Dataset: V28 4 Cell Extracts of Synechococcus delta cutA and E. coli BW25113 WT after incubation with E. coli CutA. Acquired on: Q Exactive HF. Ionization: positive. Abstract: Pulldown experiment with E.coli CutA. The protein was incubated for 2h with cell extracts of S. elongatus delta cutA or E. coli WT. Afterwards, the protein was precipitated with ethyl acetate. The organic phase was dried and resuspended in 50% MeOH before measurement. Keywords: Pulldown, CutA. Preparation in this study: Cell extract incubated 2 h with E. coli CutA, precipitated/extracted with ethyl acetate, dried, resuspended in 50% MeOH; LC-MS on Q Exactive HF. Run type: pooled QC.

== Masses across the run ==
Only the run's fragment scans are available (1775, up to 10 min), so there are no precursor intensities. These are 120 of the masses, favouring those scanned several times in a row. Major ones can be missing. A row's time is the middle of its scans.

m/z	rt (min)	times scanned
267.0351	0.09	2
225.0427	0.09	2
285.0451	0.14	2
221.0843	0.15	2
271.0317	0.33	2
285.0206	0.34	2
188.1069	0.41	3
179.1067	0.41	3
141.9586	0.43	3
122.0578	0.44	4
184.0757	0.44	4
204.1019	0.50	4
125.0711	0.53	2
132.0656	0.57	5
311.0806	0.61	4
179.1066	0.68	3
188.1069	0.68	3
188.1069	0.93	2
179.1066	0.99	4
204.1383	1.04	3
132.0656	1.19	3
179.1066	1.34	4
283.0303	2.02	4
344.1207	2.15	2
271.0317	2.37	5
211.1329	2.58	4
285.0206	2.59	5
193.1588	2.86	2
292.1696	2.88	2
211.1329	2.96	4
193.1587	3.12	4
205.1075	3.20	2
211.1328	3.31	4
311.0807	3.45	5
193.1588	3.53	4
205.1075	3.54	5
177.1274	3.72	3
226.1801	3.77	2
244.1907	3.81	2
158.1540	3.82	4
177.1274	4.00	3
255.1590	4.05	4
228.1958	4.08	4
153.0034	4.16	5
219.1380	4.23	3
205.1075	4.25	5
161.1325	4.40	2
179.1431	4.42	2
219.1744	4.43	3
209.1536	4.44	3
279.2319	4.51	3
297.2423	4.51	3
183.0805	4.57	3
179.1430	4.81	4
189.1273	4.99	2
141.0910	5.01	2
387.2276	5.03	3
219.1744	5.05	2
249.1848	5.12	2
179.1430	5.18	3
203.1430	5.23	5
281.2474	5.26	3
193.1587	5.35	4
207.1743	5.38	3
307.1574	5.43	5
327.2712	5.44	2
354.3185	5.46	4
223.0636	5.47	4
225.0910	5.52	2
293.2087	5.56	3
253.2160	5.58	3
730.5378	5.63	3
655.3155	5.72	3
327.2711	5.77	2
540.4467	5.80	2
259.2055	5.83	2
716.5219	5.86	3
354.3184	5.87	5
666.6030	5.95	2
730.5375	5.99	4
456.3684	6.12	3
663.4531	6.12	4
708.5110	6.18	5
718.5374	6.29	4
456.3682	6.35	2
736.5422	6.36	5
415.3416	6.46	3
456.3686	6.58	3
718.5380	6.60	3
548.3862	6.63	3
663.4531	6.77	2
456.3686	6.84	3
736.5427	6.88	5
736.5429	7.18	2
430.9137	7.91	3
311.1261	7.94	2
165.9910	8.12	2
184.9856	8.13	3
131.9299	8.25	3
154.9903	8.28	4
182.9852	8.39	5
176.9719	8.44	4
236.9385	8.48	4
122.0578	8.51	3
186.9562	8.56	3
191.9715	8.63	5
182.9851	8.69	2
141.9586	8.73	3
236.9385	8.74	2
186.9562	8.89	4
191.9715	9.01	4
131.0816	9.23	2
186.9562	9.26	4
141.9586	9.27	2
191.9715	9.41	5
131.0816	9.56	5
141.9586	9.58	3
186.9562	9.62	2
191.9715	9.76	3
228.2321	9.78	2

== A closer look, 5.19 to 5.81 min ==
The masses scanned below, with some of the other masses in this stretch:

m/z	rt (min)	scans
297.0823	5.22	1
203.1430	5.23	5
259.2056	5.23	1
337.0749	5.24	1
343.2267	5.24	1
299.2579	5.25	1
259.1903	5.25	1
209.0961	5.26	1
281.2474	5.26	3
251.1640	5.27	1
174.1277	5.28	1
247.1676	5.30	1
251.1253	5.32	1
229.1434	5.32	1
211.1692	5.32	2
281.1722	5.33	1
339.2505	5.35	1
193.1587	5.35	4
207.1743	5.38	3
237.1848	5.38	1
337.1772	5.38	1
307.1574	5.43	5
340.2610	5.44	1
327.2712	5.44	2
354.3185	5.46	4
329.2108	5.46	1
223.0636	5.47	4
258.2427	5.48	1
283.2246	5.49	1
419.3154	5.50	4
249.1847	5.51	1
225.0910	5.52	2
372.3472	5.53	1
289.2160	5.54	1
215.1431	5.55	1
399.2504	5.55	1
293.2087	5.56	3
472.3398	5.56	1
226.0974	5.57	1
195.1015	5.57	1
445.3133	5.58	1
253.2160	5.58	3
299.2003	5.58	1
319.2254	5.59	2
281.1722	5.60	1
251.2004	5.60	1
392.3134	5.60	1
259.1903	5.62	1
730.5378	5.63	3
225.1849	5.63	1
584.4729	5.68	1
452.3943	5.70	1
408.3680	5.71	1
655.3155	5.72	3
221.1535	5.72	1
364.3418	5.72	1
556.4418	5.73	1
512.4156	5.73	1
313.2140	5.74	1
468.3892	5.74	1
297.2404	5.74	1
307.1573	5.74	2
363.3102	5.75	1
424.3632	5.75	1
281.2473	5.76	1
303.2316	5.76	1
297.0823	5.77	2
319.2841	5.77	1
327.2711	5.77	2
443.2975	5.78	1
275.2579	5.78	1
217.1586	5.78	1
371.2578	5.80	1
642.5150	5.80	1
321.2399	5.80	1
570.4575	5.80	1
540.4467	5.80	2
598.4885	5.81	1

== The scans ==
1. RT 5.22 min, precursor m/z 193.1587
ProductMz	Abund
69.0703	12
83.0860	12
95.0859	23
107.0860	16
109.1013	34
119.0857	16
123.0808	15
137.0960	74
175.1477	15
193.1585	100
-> C13H21O+; most likely C13H20O as [M+H]+. No structure assigned.
Peak assignments:
- 69.0703 = C5H9+
- 83.0860 = C6H11+
- 95.0859 = C7H11+ (loss of C6H10O)
- 107.0860 = C8H11+ (loss of C5H10O)
- 109.1013 = C8H13+ (loss of C5H8O)
- 119.0857 = C9H11+ (loss of C4H10O)
- 123.0808 = C8H11O+ (loss of C5H10)
- 137.0960 = C9H13O+ (loss of C4H8)
- 175.1477 = C13H19+ (loss of H2O)
- 193.1585 = C13H21O+ (precursor)
Candidates for C13H20O [M+H]+, with the chance of each:
- beta-ionone, CC(=O)C=CC1=C(C)CCCC1(C)C (0.29)
- 2-methyl-3-(2,6,6-trimethylcyclohex-2-en-1-yl)prop-2-enal, CC(C=O)=CC1C(C)=CCCC1(C)C (0.04)
- 3a,6-dimethyl-6a-propan-2-yl-3,4-dihydro-1H-pentalen-2-one, CC1=CCC2(C)CC(=O)CC12C(C)C (0.04)
- CC(C)=C1CCC2(C)CC(=O)CC12C (0.03)
- not listed (0.60)

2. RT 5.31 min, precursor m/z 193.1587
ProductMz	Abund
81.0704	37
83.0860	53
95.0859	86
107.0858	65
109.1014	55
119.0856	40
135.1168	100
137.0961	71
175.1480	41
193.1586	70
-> C13H21O+; most likely C13H20O as [M+H]+. No structure assigned.
Peak assignments:
- 81.0704 = C6H9+
- 83.0860 = C6H11+
- 95.0859 = C7H11+ (loss of C6H10O)
- 107.0858 = C8H11+ (loss of C5H10O)
- 109.1014 = C8H13+ (loss of C5H8O)
- 119.0856 = C9H11+ (loss of C4H10O)
- 135.1168 = C10H15+ (loss of C3H6O)
- 137.0961 = C9H13O+ (loss of C4H8)
- 175.1480 = C13H19+ (loss of H2O)
- 193.1586 = C13H21O+ (precursor)
Candidates for C13H20O [M+H]+, with the chance of each:
- beta-ionone, CC(=O)C=CC1=C(C)CCCC1(C)C (0.29)
- 2-methyl-3-(2,6,6-trimethylcyclohex-2-en-1-yl)prop-2-enal, CC(C=O)=CC1C(C)=CCCC1(C)C (0.04)
- 3a,6-dimethyl-6a-propan-2-yl-3,4-dihydro-1H-pentalen-2-one, CC1=CCC2(C)CC(=O)CC12C(C)C (0.04)
- CC(C)=C1CCC2(C)CC(=O)CC12C (0.03)
- not listed (0.60)

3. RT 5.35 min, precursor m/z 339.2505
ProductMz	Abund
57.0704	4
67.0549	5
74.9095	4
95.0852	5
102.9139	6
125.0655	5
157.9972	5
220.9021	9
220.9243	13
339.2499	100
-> Ion formula probably C18H36NaO4+.

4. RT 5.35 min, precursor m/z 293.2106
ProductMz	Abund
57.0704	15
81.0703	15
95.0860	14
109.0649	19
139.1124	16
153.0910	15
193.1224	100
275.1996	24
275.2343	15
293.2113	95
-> Ion formula probably C18H29O3+.
Peak assignments:
- 57.0704 = C4H9+
- 81.0703 = C6H9+
- 95.0860 = C7H11+
- 109.0649 = C7H9O+
- 139.1124 = C9H15O+
- 153.0910 = C9H13O2+
- 193.1224 = C12H17O2+
- 293.2113 = C18H29O3+ (precursor)

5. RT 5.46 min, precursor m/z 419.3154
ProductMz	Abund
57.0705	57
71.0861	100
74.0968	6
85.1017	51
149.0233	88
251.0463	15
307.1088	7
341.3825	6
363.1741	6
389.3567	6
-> C26H43O4+; most likely C26H42O4 as [M+H]+. No structure assigned. Likely class: Benzene and substituted derivatives.
Peak assignments:
- 57.0705 = C4H9+
- 71.0861 = C5H11+
- 85.1017 = C6H13+
- 149.0233 = C8H5O3+

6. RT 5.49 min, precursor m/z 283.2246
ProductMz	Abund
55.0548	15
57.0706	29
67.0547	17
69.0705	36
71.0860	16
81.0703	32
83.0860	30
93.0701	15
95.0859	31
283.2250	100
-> Small ions: 83.0860 C6H11+, 81.0703 C6H9+, 71.0860 C5H11+, 69.0705 C5H9+, 67.0547 C5H7+, 55.0548 C4H7+.

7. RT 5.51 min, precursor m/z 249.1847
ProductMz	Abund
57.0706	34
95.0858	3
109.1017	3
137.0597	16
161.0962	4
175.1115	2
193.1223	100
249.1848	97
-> Likely 3',5'-Bis(tert-butyl)-4'-hydroxyacetophenone, CC(=O)c1cc(C(C)(C)C)c(O)c(C(C)(C)C)c1 (C16H24O2, [M+H]+).
Peak assignments:
- 57.0706 = C4H9+
- 137.0597 = C8H9O2+
- 193.1223 = C12H17O2+ (loss of C4H8)
- 249.1848 = C16H25O2+ (precursor)
Candidates for C16H24O2 [M+H]+, with the chance of each:
- 3',5'-Bis(tert-butyl)-4'-hydroxyacetophenone, CC(=O)c1cc(C(C)(C)C)c(O)c(C(C)(C)C)c1 (0.75)
- 1-(3,5-ditert-butyl-2-hydroxyphenyl)ethanone, CC(=O)c1cc(C(C)(C)C)cc(C(C)(C)C)c1O (0.03)
- 7-tert-butyl-2,2,8-trimethyl-3,4-dihydrochromen-6-ol, Cc1c2c(cc(O)c1C(C)(C)C)CCC(C)(C)O2 (0.03)
- not listed (0.19)

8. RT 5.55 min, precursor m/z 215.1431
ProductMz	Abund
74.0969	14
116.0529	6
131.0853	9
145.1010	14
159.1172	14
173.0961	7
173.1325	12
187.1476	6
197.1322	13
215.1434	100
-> Composition C15H19O+; not identified further.
Peak assignments:
- 131.0853 = C10H11+ (loss of C5H8O)
- 145.1010 = C11H13+ (loss of C4H6O)
- 159.1172 = C12H15+ (loss of C3H4O)
- 173.0961 = C12H13O+ (loss of C3H6)
- 173.1325 = C13H17+ (loss of C2H2O)
- 187.1476 = C14H19+ (loss of CO)
- 197.1322 = C15H17+ (loss of H2O)
- 215.1434 = C15H19O+ (precursor)

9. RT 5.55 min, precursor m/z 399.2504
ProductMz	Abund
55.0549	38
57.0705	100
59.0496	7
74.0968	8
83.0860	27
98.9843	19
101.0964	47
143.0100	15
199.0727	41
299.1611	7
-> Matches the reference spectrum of Tri(butoxyethyl)phosphate. Formula C18H39O7P, ion [M+H]+, structure CCCCOCCOP(=O)(OCCOCCCC)OCCOCCCC. (Organic phosphoric acids and derivatives).
Peak assignments:
- 55.0549 = C4H7+
- 57.0705 = C4H9+
- 59.0496 = C3H7O+
- 83.0860 = C6H11+
- 98.9843 = H4O4P+
- 101.0964 = C6H13O+
- 143.0100 = C2H8O5P+
- 199.0727 = C6H16O5P+

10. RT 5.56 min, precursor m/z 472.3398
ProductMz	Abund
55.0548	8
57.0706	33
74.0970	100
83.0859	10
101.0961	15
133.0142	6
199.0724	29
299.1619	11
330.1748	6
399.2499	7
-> Small ions: 101.0961 C6H13O+, 83.0859 C6H11+, 74.0970 C4H12N+, 55.0548 C4H7+.

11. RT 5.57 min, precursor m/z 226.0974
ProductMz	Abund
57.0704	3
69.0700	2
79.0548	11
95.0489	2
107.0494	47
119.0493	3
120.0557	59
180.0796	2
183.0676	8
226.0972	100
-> Putatively Drometrizole (C13H11N3O, [M+H]+): c1ccc2nn(-c3cc(C)ccc3O)nc2c1.
Peak assignments:
- 79.0548 = C6H7+
- 107.0494 = C7H7O+
- 120.0557 = C6H6N3+
- 183.0676 = C12H9NO+•
- 226.0972 = C13H12N3O+ (precursor)

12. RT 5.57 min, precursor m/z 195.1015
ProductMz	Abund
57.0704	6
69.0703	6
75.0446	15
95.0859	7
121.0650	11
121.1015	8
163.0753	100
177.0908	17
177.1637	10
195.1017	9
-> Composition C11H15O3+; not identified further.
Peak assignments:
- 57.0704 = C4H9+
- 69.0703 = C5H9+
- 75.0446 = C3H7O2+
- 95.0859 = C7H11+
- 121.0650 = C8H9O+ (loss of C3H6O2)
- 121.1015 = C9H13+ (loss of C2H2O3)
- 163.0753 = C10H11O2+ (loss of CH4O)
- 177.0908 = C11H13O2+ (loss of H2O)
- 195.1017 = C11H15O3+ (precursor)

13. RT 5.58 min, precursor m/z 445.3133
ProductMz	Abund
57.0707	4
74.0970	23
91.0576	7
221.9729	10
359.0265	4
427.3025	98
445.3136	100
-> Small ions: 74.0970 C4H12N+.

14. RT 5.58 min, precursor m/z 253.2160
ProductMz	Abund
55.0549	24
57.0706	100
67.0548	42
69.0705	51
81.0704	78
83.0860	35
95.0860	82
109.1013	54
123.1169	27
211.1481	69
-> Composition C16H29O2+; not identified further. Likely class: Fatty Acyls.
Peak assignments:
- 55.0549 = C4H7+
- 57.0706 = C4H9+
- 67.0548 = C5H7+
- 69.0705 = C5H9+
- 81.0704 = C6H9+
- 83.0860 = C6H11+
- 95.0860 = C7H11+
- 109.1013 = C8H13+
- 123.1169 = C9H15+

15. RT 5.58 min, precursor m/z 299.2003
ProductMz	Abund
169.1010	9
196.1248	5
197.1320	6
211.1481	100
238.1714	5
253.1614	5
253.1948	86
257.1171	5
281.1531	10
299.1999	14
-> Composition C20H27O2+; not identified further.
Peak assignments:
- 169.1010 = C13H13+
- 197.1320 = C15H17+
- 211.1481 = C16H19+ (loss of C4H8O2)
- 253.1948 = C19H25+ (loss of CH2O2)
- 299.1999 = C20H27O2+ (precursor)
Candidates, with the chance of each:
- CC(C)c1ccc2c(c1)CC1OC(=O)C3(C)CCCC2(C)C13 as [M+H]+ (0.24)
- CC(C)c1ccc2c(c1)C1CC3C(C)(C)CCCC23C(=O)O1 as [M+H]+ (in silico) (0.06)
- CC(C)c1ccc2c(c1)CC=C1C(C)(C(=O)O)CCCC12C as [M+H]+ (0.05)
- CC(C)c1ccc2c(c1)CCC1C(C)(C(=O)O)CCC(O)C21C as [M+H-H2O]+ (0.04)
- not listed (0.61)

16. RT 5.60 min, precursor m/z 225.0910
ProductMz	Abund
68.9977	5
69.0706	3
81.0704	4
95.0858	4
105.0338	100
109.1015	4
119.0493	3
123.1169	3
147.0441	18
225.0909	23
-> Likely Dibenzoylmethane, O=C(CC(=O)c1ccccc1)c1ccccc1 (C15H12O2, [M+H]+).
Peak assignments:
- 68.9977 = C3HO2+
- 105.0338 = C7H5O+ benzoyl
- 147.0441 = C9H7O2+ (loss of C6H6)
- 225.0909 = C15H13O2+ (precursor)
Candidates for C15H12O2 [M+H]+, with the chance of each:
- Dibenzoylmethane, O=C(CC(=O)c1ccccc1)c1ccccc1 (0.74)
- not listed (0.26)

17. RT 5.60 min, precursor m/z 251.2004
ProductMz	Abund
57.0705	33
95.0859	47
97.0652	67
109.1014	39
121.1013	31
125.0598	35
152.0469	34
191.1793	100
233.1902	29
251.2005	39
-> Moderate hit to Sclareolide, CC1(C)CCCC2(C)C1CCC1(C)OC(=O)CC12; C16H26O2 as [M+H]+. The formula is firmer than the structure. Class: Organoheterocyclic compounds / Naphthofurans.
Peak assignments:
- 57.0705 = C4H9+
- 95.0859 = C7H11+
- 97.0652 = C6H9O+
- 109.1014 = C8H13+
- 121.1013 = C9H13+
- 191.1793 = C14H23+ (loss of C2H4O2)
- 233.1902 = C16H25O+ (loss of H2O)
- 251.2005 = C16H27O2+ (precursor)

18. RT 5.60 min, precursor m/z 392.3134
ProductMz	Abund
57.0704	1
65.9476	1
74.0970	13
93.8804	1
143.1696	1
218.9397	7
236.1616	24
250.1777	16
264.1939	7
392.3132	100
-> Small ions: 74.0970 C4H12N+, 57.0704 C4H9+.

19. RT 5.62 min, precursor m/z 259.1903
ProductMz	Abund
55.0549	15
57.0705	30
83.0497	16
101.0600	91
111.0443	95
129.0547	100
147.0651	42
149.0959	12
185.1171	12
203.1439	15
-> Likely Mono(2-ethylhexyl) adipate, CCCCC(CC)COC(=O)CCCCC(=O)O or a close isomer (C14H26O4, [M+H]+). Likely class: Fatty Acyls.
Peak assignments:
- 55.0549 = C4H7+
- 57.0705 = C4H9+
- 83.0497 = C5H7O+
- 101.0600 = C5H9O2+
- 111.0443 = C6H7O2+
- 129.0547 = C6H9O3+
- 147.0651 = C6H11O4+
- 185.1171 = C10H17O3+ (loss of C4H10O)
Candidates for C14H26O4 [M+H]+, with the chance of each:
- Mono(2-ethylhexyl) adipate, CCCCC(CC)COC(=O)CCCCC(=O)O (0.38)
- Diisobutyl adipate, CC(C)COC(=O)CCCCC(=O)OCC(C)C (0.04)
- not listed (0.58)

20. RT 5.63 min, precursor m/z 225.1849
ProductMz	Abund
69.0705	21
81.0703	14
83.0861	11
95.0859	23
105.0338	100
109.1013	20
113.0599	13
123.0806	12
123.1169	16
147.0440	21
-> Composition C14H25O2+; not identified further.
Peak assignments:
- 69.0705 = C5H9+
- 81.0703 = C6H9+
- 83.0861 = C6H11+
- 95.0859 = C7H11+
- 109.1013 = C8H13+
- 113.0599 = C6H9O2+
- 123.0806 = C8H11O+
- 123.1169 = C9H15+

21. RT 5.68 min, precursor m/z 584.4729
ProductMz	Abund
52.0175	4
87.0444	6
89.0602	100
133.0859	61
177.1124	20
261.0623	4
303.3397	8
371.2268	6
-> [M+NH4]+ of C30H62O9; a weak lead is CCCCCCCCCCCCCCOCCOCCOCCOCCOCCOCCOCCOCCO or something close to it. Likely class: Organooxygen compounds.
Peak assignments:
- 87.0444 = C4H7O2+
- 89.0602 = C4H9O2+
- 133.0859 = C6H13O3+
- 177.1124 = C8H17O4+

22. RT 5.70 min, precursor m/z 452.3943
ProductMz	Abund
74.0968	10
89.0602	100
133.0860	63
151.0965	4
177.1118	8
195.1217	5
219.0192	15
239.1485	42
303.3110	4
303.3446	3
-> Likely CCCCCCCCCCCCCCOCCOCCOCCOCCOCCO or a close isomer (C24H50O6, [M+NH4]+). Likely class: Organooxygen compounds.

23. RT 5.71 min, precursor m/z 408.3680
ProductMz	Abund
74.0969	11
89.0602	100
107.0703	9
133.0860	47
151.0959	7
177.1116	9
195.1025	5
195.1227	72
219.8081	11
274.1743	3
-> [M+NH4]+ of C22H46O5; a weak lead is 2-[2-[2-(2-tetradecoxyethoxy)ethoxy]ethoxy]ethanol, CCCCCCCCCCCCCCOCCOCCOCCOCCO or something close to it. Likely class: Organooxygen compounds.
Peak assignments:
- 107.0703 = C4H11O3+
- 151.0959 = C6H15O4+
- 195.1227 = C8H19O5+

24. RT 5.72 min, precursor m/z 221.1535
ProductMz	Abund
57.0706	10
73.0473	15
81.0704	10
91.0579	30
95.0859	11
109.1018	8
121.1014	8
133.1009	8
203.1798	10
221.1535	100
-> Composition C14H21O2+; not identified further.
Peak assignments:
- 57.0706 = C4H9+
- 81.0704 = C6H9+
- 95.0859 = C7H11+
- 109.1018 = C8H13+
- 121.1014 = C9H13+
- 133.1009 = C10H13+ (loss of C4H8O2)
- 221.1535 = C14H21O2+ (precursor)

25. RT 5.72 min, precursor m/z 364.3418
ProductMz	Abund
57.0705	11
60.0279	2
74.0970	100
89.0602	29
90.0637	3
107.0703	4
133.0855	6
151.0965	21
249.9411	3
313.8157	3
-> Ion formula probably C20H46NO4+. The call may need more than this one scan.
Peak assignments:
- 57.0705 = C4H9+
- 151.0965 = C6H15O4+

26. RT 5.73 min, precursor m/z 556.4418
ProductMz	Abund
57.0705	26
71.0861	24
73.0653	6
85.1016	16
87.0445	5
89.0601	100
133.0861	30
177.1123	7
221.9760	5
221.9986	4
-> Likely Octaethylene glycol monododecyl ether, CCCCCCCCCCCCOCCOCCOCCOCCOCCOCCOCCOCCO or a close isomer (C28H58O9, [M+NH4]+). Likely class: Organooxygen compounds.
Peak assignments:
- 57.0705 = C4H9+
- 71.0861 = C5H11+
- 73.0653 = C4H9O+
- 85.1016 = C6H13+
- 87.0445 = C4H7O2+
- 89.0601 = C4H9O2+
- 133.0861 = C6H13O3+
- 177.1123 = C8H17O4+

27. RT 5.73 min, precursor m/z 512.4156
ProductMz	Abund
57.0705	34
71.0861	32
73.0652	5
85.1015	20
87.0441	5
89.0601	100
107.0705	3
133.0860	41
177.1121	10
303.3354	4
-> [M+NH4]+ of C26H54O8; a weak lead is Dodecylheptaglycol, CCCCCCCCCCCCOCCOCCOCCOCCOCCOCCOCCO or something close to it. Likely class: Organooxygen compounds.
Peak assignments:
- 57.0705 = C4H9+
- 71.0861 = C5H11+
- 73.0652 = C4H9O+
- 85.1015 = C6H13+
- 87.0441 = C4H7O2+
- 89.0601 = C4H9O2+
- 133.0860 = C6H13O3+
- 177.1121 = C8H17O4+

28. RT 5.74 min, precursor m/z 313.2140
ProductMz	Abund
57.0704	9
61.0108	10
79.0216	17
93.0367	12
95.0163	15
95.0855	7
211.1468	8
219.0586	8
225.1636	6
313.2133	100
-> Composition C16H34KO3+; not identified further. Another ion of the same compound would help confirm this.

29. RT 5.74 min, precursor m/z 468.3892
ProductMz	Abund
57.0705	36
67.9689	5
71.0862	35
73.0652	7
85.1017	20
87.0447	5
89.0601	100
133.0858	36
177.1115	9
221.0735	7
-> [M+NH4]+ of C24H50O7; a weak lead is Hexaethylene glycol monododecyl ether, CCCCCCCCCCCCOCCOCCOCCOCCOCCOCCO or something close to it. Likely class: Organooxygen compounds.
Peak assignments:
- 57.0705 = C4H9+
- 71.0862 = C5H11+
- 73.0652 = C4H9O+
- 85.1017 = C6H13+
- 87.0447 = C4H7O2+

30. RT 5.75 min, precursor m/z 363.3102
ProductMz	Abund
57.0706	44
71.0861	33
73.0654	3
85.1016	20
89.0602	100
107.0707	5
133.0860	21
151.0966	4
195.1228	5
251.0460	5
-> [M+H]+ of 3,6,9,12-Tetraoxatetracosan-1-ol (C20H42O5); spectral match. CCCCCCCCCCCCOCCOCCOCCOCCO Chain, branch and double-bond positions are not determined.
Peak assignments:
- 57.0706 = C4H9+
- 71.0861 = C5H11+
- 73.0654 = C4H9O+
- 85.1016 = C6H13+
- 107.0707 = C4H11O3+
- 151.0966 = C6H15O4+
- 195.1228 = C8H19O5+

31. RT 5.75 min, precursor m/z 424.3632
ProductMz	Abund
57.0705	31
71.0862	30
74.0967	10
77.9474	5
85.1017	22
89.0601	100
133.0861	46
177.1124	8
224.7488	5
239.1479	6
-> [M+NH4]+ of C22H46O6; a weak lead is Laureth-5, CCCCCCCCCCCCOCCOCCOCCOCCOCCO or something close to it. Likely class: Organooxygen compounds.
Peak assignments:
- 57.0705 = C4H9+
- 71.0862 = C5H11+
- 85.1017 = C6H13+

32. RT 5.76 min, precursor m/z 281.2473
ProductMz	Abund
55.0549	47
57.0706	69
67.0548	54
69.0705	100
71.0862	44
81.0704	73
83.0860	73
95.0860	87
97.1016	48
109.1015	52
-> Composition C18H33O2+; not identified further. Likely class: Fatty Acyls.
Peak assignments:
- 55.0549 = C4H7+
- 57.0706 = C4H9+
- 67.0548 = C5H7+
- 69.0705 = C5H9+
- 71.0862 = C5H11+
- 81.0704 = C6H9+
- 83.0860 = C6H11+
- 95.0860 = C7H11+
- 97.1016 = C7H13+
- 109.1015 = C8H13+

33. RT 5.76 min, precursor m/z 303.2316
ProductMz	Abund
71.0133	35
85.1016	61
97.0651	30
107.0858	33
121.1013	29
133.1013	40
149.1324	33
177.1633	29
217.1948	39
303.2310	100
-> Composition C20H31O2+; not identified further.
Peak assignments:
- 71.0133 = C3H3O2+
- 85.1016 = C6H13+
- 97.0651 = C6H9O+
- 107.0858 = C8H11+
- 121.1013 = C9H13+
- 133.1013 = C10H13+
- 149.1324 = C11H17+
- 177.1633 = C13H21+
- 217.1948 = C16H25+ (loss of C4H6O2)
- 303.2310 = C20H31O2+ (precursor)

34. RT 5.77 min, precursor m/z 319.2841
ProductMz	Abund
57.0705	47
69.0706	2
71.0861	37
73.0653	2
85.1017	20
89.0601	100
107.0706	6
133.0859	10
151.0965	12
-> [M+H]+ of Triethylene Glycol Monododecyl Ether (C18H38O4); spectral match. O(CCOCCO)CCOCCCCCCCCCCCC Chain, branch and double-bond positions are not determined.
Peak assignments:
- 57.0705 = C4H9+
- 71.0861 = C5H11+
- 73.0653 = C4H9O+
- 85.1017 = C6H13+
- 107.0706 = C4H11O3+
- 151.0965 = C6H15O4+

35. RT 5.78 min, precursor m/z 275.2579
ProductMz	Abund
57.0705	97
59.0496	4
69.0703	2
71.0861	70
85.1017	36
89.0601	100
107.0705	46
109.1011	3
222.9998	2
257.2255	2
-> Likely 2-(2-dodecoxyethoxy)ethanol, CCCCCCCCCCCCOCCOCCO or a close isomer (C16H34O3, [M+H]+). Likely class: Organooxygen compounds.
Peak assignments:
- 57.0705 = C4H9+
- 59.0496 = C3H7O+
- 71.0861 = C5H11+
- 85.1017 = C6H13+
- 107.0705 = C4H11O3+

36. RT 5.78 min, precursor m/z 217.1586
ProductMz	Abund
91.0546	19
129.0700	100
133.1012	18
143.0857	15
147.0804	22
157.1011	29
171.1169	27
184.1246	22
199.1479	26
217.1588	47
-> Composition C15H21O+; not identified further. May be an in-source fragment.
Peak assignments:
- 91.0546 = C7H7+
- 129.0700 = C10H9+ (loss of C5H12O)
- 133.1012 = C10H13+ (loss of C5H8O)
- 143.0857 = C11H11+ (loss of C4H10O)
- 147.0804 = C10H11O+ (loss of C5H10)
- 157.1011 = C12H13+ (loss of C3H8O)
- 171.1169 = C13H15+ (loss of C2H6O)
- 184.1246 = C14H16+•
- 199.1479 = C15H19+ (loss of H2O)
- 217.1588 = C15H21O+ (precursor)

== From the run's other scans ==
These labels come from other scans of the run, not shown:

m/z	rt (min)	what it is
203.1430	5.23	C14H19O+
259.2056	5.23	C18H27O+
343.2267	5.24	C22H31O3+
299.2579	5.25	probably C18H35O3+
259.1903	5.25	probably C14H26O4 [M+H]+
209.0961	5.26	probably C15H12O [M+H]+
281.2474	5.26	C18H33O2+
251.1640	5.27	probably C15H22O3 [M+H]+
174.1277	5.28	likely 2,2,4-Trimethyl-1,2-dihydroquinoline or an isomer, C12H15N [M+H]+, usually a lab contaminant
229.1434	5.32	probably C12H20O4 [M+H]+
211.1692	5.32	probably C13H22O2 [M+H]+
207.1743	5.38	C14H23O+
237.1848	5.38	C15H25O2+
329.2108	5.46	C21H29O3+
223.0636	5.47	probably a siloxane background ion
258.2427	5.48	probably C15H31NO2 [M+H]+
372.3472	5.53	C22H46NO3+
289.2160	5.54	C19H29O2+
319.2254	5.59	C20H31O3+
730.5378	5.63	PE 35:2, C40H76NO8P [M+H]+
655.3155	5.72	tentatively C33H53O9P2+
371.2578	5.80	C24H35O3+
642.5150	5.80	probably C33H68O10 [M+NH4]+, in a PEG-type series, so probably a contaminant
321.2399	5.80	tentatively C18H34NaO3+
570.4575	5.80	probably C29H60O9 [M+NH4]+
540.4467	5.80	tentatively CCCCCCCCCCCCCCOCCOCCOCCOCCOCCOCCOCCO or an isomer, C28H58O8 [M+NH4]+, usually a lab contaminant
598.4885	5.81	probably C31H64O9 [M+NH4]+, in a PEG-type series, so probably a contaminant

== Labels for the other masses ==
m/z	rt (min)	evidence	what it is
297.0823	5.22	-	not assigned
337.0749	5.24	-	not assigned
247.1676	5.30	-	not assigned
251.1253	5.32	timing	probably [M+Na]+ of the molecule that gives 229.1434 (C12H20O4)
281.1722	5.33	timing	probably [M+Na]+ of the molecule that gives 259.1903 (C14H26O4)
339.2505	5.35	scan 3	tentatively C18H36NaO4+
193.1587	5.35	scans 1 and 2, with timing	probably [M+H-H2O]+ of the molecule that gives 211.1692 (C13H22O2)
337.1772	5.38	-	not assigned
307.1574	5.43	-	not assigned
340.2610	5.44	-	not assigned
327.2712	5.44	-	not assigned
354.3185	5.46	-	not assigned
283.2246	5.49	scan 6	not assigned
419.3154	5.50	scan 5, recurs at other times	probably C26H42O4 [M+H]+ (perhaps background, or a peak's tail)
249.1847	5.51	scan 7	likely 3',5'-Bis(tert-butyl)-4'-hydroxyacetophenone, C16H24O2 [M+H]+, usually a lab contaminant
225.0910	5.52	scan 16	likely Dibenzoylmethane, C15H12O2 [M+H]+
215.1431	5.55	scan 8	C15H19O+
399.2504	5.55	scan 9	putatively Tri(butoxyethyl)phosphate, C18H39O7P [M+H]+, usually a lab contaminant
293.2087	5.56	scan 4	tentatively C18H29O3+
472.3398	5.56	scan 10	not assigned
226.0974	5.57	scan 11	putatively Drometrizole, C13H11N3O [M+H]+, usually a lab contaminant
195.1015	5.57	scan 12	C11H15O3+
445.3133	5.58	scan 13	not assigned
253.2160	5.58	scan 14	C16H29O2+
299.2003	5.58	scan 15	C20H27O2+
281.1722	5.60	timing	probably [M+Na]+ of the molecule that gives 259.1903 (likely Mono(2-ethylhexyl) adipate or an isomer), usually a lab contaminant
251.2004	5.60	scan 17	tentatively Sclareolide or an isomer, C16H26O2 [M+H]+
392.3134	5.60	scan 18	not assigned
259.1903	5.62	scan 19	likely Mono(2-ethylhexyl) adipate or an isomer, C14H26O4 [M+H]+, usually a lab contaminant
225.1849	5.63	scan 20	C14H25O2+
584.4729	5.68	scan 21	tentatively CCCCCCCCCCCCCCOCCOCCOCCOCCOCCOCCOCCOCCO or an isomer, C30H62O9 [M+NH4]+, usually a lab contaminant
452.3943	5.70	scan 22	likely CCCCCCCCCCCCCCOCCOCCOCCOCCOCCO or an isomer, C24H50O6 [M+NH4]+, usually a lab contaminant
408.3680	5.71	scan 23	tentatively 2-[2-[2-(2-tetradecoxyethoxy)ethoxy]ethoxy]ethanol or an isomer, C22H46O5 [M+NH4]+, usually a lab contaminant
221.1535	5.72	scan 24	C14H21O2+
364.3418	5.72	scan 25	tentatively C20H46NO4+, in a PEG-type series, so probably a contaminant
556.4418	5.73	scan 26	likely Octaethylene glycol monododecyl ether or an isomer, C28H58O9 [M+NH4]+, usually a lab contaminant
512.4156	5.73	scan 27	tentatively Dodecylheptaglycol or an isomer, C26H54O8 [M+NH4]+, usually a lab contaminant
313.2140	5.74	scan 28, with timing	probably [M+K]+ of the molecule that gives 275.2579 (likely 2-(2-dodecoxyethoxy)ethanol or an isomer), usually a lab contaminant
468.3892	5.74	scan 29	tentatively Hexaethylene glycol monododecyl ether or an isomer, C24H50O7 [M+NH4]+, usually a lab contaminant
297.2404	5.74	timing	probably [M+Na]+ of the molecule that gives 275.2579 (likely 2-(2-dodecoxyethoxy)ethanol or an isomer), usually a lab contaminant
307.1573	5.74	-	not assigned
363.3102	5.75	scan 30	putatively 3,6,9,12-Tetraoxatetracosan-1-ol or an isomer, C20H42O5 [M+H]+, usually a lab contaminant
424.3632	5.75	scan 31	tentatively Laureth-5 or an isomer, C22H46O6 [M+NH4]+, usually a lab contaminant
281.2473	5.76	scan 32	C18H33O2+
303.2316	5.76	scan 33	C20H31O2+
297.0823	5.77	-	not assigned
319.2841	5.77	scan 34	putatively Triethylene Glycol Monododecyl Ether or an isomer, C18H38O4 [M+H]+, usually a lab contaminant
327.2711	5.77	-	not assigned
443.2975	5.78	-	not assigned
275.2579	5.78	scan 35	likely 2-(2-dodecoxyethoxy)ethanol or an isomer, C16H34O3 [M+H]+, usually a lab contaminant
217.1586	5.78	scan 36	probably C15H21O+

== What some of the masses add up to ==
- At 5.25 min, 2 masses probably come from one molecule, C14H26O4: 259.1903 [M+H]+ and 281.1722 [M+Na]+.
- At 5.32 min, 2 masses probably come from one molecule, C12H20O4: 229.1434 [M+H]+ and 251.1253 [M+Na]+.
- At 5.32 min, 2 masses probably come from one molecule, C13H22O2: 211.1692 [M+H]+ and 193.1587 [M+H-H2O]+.
- At 5.62 min, 2 masses probably come from one molecule, likely Mono(2-ethylhexyl) adipate or an isomer (C14H26O4), usually a lab contaminant: 259.1903 [M+H]+ and 281.1722 [M+Na]+.
- At 5.78 min, 3 masses probably come from one molecule, likely 2-(2-dodecoxyethoxy)ethanol or an isomer (C16H34O3), usually a lab contaminant: 275.2579 [M+H]+, 297.2404 [M+Na]+ and 313.2140 [M+K]+.